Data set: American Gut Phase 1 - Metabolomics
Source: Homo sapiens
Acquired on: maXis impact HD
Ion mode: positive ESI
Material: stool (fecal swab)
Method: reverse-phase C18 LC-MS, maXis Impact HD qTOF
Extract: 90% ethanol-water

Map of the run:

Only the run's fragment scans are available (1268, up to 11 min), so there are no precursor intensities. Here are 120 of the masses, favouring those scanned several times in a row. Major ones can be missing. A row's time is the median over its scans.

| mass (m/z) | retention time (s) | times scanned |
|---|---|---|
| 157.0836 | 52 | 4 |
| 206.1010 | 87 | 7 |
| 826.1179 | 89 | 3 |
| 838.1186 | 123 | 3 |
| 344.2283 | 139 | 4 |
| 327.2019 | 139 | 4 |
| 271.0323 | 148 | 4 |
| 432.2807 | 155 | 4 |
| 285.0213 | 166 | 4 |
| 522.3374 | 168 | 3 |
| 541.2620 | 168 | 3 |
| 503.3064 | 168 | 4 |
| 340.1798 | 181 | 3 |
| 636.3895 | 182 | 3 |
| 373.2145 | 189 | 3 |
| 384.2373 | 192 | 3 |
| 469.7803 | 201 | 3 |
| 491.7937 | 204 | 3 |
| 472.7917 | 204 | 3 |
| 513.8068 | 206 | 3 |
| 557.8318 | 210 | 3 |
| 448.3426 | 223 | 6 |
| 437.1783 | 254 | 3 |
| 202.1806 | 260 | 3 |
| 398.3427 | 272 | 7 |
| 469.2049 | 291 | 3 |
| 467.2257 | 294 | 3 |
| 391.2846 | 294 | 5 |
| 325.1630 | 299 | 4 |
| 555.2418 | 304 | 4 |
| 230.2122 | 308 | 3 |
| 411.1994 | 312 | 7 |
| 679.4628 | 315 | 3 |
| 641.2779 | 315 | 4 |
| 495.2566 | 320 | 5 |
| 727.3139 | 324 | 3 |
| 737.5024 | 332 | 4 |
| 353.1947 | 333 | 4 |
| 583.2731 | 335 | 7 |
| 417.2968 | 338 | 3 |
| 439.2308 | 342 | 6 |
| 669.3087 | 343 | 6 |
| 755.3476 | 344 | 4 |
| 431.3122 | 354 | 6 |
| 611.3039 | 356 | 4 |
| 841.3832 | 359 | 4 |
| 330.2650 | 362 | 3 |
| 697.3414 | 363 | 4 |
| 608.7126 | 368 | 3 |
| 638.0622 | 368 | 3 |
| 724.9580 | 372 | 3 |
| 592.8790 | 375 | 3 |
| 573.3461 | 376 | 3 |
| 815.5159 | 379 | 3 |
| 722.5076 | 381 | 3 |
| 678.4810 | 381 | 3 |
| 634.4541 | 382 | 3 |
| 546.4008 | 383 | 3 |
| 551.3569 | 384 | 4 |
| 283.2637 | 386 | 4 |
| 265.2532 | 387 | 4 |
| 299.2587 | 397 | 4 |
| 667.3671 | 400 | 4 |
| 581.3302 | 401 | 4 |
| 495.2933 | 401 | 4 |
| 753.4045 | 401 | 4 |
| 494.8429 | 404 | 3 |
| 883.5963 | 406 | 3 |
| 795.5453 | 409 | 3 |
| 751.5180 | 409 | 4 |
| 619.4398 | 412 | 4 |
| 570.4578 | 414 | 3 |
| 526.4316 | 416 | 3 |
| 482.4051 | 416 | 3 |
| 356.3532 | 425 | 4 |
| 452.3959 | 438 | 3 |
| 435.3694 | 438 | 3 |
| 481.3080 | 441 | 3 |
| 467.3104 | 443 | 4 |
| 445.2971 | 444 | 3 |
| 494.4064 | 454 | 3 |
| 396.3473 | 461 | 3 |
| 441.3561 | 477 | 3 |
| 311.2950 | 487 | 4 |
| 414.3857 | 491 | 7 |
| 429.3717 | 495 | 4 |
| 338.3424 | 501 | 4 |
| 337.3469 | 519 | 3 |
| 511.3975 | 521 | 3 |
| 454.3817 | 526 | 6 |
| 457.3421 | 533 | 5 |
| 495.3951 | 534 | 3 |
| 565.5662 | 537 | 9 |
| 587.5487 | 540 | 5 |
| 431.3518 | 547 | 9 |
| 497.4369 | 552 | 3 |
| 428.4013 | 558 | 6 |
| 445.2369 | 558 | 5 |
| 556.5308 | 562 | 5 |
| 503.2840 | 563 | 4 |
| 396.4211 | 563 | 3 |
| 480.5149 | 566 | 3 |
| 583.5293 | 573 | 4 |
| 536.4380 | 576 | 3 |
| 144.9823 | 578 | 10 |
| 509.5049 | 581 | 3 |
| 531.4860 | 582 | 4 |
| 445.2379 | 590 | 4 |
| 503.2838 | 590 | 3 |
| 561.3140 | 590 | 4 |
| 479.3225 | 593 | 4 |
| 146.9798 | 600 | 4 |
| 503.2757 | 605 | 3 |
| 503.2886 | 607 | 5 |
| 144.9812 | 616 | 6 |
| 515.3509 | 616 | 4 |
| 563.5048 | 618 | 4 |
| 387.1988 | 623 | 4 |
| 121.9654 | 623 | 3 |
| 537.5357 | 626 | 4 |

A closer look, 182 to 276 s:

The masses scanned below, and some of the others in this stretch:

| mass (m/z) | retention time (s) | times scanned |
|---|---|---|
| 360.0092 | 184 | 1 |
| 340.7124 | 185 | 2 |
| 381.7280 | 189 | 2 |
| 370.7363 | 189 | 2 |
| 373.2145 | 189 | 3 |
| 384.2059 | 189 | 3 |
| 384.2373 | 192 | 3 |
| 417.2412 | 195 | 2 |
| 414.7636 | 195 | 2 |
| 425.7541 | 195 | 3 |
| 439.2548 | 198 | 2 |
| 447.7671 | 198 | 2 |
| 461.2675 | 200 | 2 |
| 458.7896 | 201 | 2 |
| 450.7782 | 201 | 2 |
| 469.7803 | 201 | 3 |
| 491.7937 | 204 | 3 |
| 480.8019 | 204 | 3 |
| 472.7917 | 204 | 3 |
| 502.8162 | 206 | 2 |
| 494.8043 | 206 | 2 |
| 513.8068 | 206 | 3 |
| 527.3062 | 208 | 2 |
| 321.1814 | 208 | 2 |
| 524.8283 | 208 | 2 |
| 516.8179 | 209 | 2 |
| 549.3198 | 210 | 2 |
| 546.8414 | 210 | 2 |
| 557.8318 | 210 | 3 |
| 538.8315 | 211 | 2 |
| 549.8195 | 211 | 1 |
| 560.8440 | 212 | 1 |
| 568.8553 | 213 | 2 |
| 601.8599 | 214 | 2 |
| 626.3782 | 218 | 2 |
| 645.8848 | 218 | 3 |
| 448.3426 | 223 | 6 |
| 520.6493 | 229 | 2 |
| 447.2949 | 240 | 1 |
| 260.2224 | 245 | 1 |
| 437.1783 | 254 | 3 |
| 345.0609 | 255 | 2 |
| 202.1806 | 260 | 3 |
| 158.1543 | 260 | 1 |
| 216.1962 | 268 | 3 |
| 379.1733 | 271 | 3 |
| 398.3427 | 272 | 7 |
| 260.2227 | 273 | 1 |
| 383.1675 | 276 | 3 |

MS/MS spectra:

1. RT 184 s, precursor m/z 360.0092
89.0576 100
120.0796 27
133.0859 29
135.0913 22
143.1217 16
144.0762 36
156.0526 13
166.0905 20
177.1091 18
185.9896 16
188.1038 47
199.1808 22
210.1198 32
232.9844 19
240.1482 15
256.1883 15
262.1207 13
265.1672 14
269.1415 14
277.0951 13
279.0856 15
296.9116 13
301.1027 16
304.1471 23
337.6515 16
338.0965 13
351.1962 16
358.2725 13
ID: Small ions: 144.0762 C5H10N3O2+, 135.0913 C8H11N2+, 133.0859 C6H13O3+.

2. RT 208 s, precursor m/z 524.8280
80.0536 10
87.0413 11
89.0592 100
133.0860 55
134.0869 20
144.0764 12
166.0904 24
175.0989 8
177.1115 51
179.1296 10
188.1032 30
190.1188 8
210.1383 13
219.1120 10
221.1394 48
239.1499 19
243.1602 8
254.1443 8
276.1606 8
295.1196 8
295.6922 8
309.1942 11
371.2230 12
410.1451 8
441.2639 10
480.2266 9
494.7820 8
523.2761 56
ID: Small ions: 133.0860 C6H13O3+, 89.0592 C4H9O2+.

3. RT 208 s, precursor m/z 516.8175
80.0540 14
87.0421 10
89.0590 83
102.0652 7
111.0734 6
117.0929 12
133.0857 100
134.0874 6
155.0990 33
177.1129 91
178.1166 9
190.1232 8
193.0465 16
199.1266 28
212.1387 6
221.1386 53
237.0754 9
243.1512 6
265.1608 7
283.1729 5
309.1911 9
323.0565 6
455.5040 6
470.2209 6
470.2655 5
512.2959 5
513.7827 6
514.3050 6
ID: Small ions: 102.0652 C3H8N3O+, 89.0590 C4H9O2+.

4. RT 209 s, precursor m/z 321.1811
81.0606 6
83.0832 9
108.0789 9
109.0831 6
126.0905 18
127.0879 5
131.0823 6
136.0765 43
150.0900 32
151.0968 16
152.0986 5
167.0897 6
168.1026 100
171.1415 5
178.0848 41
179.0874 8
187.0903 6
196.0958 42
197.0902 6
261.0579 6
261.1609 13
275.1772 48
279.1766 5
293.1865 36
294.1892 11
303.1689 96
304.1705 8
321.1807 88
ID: Best ion formula, uncertain: C17H25N2O4+. This scan alone may not settle the call.
Peak assignments:
  321.1807 C17H25N2O4+ (precursor)
  303.1689 C17H23N2O3+ (H2O lost)
  293.1865 C16H25N2O3+ (CO lost)
  196.0958 C10H14NO3+ (C7H11NO lost)
  178.0848 C10H12NO2+ (C7H13NO2 lost)
  168.1026 C9H14NO2+ (C8H11NO2 lost)
  151.0968 C6H15O4+ (C11H10N2 lost)
  126.0905 C7H12NO+ (C10H13NO3 lost)

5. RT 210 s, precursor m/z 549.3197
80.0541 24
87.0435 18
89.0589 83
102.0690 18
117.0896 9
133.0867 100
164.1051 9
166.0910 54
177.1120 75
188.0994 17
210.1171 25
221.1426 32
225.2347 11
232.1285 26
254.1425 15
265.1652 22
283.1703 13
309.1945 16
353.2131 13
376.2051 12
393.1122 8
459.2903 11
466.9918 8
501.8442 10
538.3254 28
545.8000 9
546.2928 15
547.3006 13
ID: Small ions: 89.0589 C4H9O2+, 87.0435 C4H7O2+.

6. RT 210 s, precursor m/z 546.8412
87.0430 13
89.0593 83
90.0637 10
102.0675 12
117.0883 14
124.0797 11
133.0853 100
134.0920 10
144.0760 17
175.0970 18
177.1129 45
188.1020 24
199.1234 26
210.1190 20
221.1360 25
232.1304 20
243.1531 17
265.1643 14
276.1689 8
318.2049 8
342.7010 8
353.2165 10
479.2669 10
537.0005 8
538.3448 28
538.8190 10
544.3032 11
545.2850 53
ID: Small ions: 144.0760 C5H10N3O2+, 89.0593 C4H9O2+, 87.0430 C4H7O2+.

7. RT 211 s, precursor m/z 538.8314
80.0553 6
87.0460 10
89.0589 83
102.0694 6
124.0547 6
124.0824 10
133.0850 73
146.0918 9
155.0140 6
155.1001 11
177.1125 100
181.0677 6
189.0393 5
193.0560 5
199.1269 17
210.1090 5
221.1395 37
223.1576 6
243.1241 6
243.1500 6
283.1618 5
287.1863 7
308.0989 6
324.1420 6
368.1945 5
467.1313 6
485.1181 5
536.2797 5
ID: Small ions: 146.0918 C5H12N3O2+, 89.0589 C4H9O2+.

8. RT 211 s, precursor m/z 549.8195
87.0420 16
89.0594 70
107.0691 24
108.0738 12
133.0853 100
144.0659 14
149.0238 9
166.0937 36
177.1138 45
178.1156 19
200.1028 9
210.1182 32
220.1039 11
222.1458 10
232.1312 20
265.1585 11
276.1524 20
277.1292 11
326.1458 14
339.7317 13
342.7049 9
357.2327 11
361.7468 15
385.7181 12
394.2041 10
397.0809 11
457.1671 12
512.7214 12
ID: Small ions: 144.0659 C6H10NO3+, 107.0691 C4H11O3+, 89.0594 C4H9O2+.

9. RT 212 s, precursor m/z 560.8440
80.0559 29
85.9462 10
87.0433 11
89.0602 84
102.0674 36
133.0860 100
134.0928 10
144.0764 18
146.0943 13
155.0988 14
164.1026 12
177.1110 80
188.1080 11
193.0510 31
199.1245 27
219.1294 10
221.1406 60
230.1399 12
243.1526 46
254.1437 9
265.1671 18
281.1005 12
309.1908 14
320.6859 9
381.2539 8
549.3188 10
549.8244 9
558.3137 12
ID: Small ions: 133.0860 C6H13O3+, 89.0602 C4H9O2+, 87.0433 C4H7O2+.

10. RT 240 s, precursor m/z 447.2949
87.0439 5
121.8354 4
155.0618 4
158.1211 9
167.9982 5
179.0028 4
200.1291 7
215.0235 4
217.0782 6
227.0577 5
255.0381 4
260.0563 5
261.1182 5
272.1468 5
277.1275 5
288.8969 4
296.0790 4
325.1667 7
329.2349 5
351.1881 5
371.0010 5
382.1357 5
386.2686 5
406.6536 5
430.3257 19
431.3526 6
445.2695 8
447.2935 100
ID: Best ion formula, uncertain: C21H44NaO8+. Another ion of the same compound would help confirm this.

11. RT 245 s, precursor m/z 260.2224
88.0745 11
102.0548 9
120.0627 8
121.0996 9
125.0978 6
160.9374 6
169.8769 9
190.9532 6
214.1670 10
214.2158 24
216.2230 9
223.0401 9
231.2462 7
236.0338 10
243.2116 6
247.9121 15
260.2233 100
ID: Ion C14H30NO3+, likely [M+H]+ of C14H29NO3; structure open.

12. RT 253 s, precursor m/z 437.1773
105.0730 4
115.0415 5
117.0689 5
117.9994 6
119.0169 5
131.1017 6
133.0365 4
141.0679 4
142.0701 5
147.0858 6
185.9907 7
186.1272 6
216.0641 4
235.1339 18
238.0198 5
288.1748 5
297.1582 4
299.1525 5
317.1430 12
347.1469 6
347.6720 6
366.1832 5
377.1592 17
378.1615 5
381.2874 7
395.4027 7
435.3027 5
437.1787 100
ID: The ion is C20H30NaO9+. This scan alone may not settle the call.

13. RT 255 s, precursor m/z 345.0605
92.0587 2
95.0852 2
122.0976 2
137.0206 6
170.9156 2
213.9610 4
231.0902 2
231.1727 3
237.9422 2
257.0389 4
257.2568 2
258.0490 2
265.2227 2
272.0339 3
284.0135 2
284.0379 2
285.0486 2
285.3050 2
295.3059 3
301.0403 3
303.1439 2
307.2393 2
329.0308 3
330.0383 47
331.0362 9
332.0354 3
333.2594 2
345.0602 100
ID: Best ion formula, uncertain: C17H13O8+.
Peak assignments:
  345.0602 C17H13O8+ (precursor)
  330.0383 C16H10O8+•
Structure candidates for C17H12O8 [M+H]+, most likely first:
  COc1cc2c(=O)oc3c(OC)c(O)cc4c(=O)oc(c1OC)c2c34 (0.07)
  COc1c(-c2ccc(O)c(O)c2)oc2c3oc(c3O)c(OC)c2c1=O (0.04)
  none of these (0.89)

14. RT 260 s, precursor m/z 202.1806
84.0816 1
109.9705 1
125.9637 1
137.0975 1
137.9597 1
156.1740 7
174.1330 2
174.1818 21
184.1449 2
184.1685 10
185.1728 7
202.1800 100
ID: The ion is C11H24NO2+. This scan alone may not settle the call.

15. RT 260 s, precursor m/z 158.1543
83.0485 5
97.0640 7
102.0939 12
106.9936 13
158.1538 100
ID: Best ion formula, uncertain: C9H20NO+.

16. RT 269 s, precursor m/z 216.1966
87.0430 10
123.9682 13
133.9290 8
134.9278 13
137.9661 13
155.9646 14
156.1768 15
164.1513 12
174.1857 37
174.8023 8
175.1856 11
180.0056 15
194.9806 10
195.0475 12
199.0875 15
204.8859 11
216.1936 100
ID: Neutral losses: C2H2O to 174.1857. Small ions: 174.1857 C10H24NO+, 87.0430 C4H7O2+.

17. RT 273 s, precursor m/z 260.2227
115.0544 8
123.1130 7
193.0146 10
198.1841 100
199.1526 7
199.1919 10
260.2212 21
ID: Ion C14H30NO3+, likely [M+H]+ of C14H29NO3; structure open. This scan alone may not settle the call.
Peak assignments:
  260.2212 C14H30NO3+ (precursor)
  198.1841 C12H24NO+ (C2H6O2 lost)
Structure candidates for C14H29NO3 [M+H]+, most likely first:
  N-[2-(2-hydroxyethoxy)ethyl]decanamide, CCCCCCCCCC(=O)NCCOCCO (0.12)
  N-[2-(2-hydroxyethoxy)ethyl]-N-octylacetamide, CCCCCCCCN(CCOCCO)C(C)=O (0.04)
  N-[3-(2-hydroxyethoxy)propyl]nonanamide, CCCCCCCCC(=O)NCCCOCCO (0.04)
  none of these (0.80)

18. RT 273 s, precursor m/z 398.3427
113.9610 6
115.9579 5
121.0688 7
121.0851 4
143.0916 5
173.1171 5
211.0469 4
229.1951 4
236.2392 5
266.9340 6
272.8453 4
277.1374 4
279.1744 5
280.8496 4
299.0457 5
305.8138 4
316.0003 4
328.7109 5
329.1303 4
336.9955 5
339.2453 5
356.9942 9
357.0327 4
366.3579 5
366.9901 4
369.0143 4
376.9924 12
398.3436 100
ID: Best ion formula, uncertain: C27H44NO+. This scan alone may not settle the call.

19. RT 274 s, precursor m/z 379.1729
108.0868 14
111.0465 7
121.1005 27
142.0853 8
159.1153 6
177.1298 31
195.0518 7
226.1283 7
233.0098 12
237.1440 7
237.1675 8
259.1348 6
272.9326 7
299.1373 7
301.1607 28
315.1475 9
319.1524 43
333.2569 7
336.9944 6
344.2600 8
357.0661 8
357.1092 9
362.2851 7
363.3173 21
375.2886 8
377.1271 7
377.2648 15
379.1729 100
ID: Best ion formula, uncertain: C20H27O7+. This scan alone may not settle the call.

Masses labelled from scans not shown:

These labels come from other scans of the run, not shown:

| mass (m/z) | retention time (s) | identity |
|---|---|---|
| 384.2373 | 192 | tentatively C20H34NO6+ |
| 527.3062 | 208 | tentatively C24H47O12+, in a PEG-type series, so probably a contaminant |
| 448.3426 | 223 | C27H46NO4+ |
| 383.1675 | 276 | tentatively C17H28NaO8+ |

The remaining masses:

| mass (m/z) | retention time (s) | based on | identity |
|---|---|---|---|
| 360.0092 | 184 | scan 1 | not assigned |
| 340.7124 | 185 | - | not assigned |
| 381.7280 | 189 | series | probably a PEG-type polymer or detergent, in a series with steps of C2H4O |
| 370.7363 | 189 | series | probably a PEG-type polymer or detergent, in a series with steps of C2H4O |
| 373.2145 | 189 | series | probably a PEG-type polymer or detergent, in a series with steps of C2H4O |
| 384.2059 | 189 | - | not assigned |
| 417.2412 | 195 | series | probably a PEG-type polymer or detergent, in a series with steps of C2H4O |
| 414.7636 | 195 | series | probably a PEG-type polymer or detergent, in a series with steps of C2H4O |
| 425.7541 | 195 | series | probably a PEG-type polymer or detergent, in a series with steps of C2H4O |
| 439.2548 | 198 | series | probably a PEG-type polymer or detergent, in a series with steps of C2H4O |
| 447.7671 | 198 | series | probably a PEG-type polymer or detergent, in a series with steps of C2H4O |
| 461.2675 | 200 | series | probably a PEG-type polymer or detergent, in a series with steps of C2H4O |
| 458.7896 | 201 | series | probably a PEG-type polymer or detergent, in a series with steps of C2H4O |
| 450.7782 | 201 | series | probably a PEG-type polymer or detergent, in a series with steps of C2H4O |
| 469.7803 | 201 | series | probably a PEG-type polymer or detergent, in a series with steps of C2H4O |
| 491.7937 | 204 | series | probably a PEG-type polymer or detergent, in a series with steps of C2H4O |
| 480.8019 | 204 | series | probably a PEG-type polymer or detergent, in a series with steps of C2H4O |
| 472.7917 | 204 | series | probably a PEG-type polymer or detergent, in a series with steps of C2H4O |
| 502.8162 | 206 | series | probably a PEG-type polymer or detergent, in a series with steps of C2H4O |
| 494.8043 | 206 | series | probably a PEG-type polymer or detergent, in a series with steps of C2H4O |
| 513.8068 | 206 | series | probably a PEG-type polymer or detergent, in a series with steps of C2H4O |
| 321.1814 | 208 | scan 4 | tentatively C17H25N2O4+ |
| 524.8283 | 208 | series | probably a PEG-type polymer or detergent, in a series with steps of C2H4O |
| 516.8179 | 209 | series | probably a PEG-type polymer or detergent, in a series with steps of C2H4O |
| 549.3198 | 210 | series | probably a PEG-type polymer or detergent, in a series with steps of C2H4O |
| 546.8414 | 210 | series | probably a PEG-type polymer or detergent, in a series with steps of C2H4O |
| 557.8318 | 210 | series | probably a PEG-type polymer or detergent, in a series with steps of C2H4O |
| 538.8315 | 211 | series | probably a PEG-type polymer or detergent, in a series with steps of C2H4O |
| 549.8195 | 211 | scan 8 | not assigned |
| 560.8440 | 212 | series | probably a PEG-type polymer or detergent, in a series with steps of C2H4O |
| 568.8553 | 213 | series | probably a PEG-type polymer or detergent, in a series with steps of C2H4O |
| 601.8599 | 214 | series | probably a PEG-type polymer or detergent, in a series with steps of C2H4O |
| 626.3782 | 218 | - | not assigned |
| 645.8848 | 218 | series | probably a PEG-type polymer or detergent, in a series with steps of C2H4O |
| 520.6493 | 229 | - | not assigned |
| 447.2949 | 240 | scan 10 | tentatively C21H44NaO8+ |
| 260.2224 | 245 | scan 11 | probably C14H29NO3 [M+H]+ |
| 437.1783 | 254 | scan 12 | probably C20H30NaO9+ |
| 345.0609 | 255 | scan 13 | tentatively C17H13O8+ |
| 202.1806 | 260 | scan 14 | probably C11H24NO2+ |
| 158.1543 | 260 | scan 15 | tentatively C9H20NO+ |
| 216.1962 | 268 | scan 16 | not assigned |
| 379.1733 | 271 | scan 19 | tentatively C20H27O7+ |
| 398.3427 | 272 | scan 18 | tentatively C27H44NO+ |
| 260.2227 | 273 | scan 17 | probably C14H29NO3 [M+H]+ |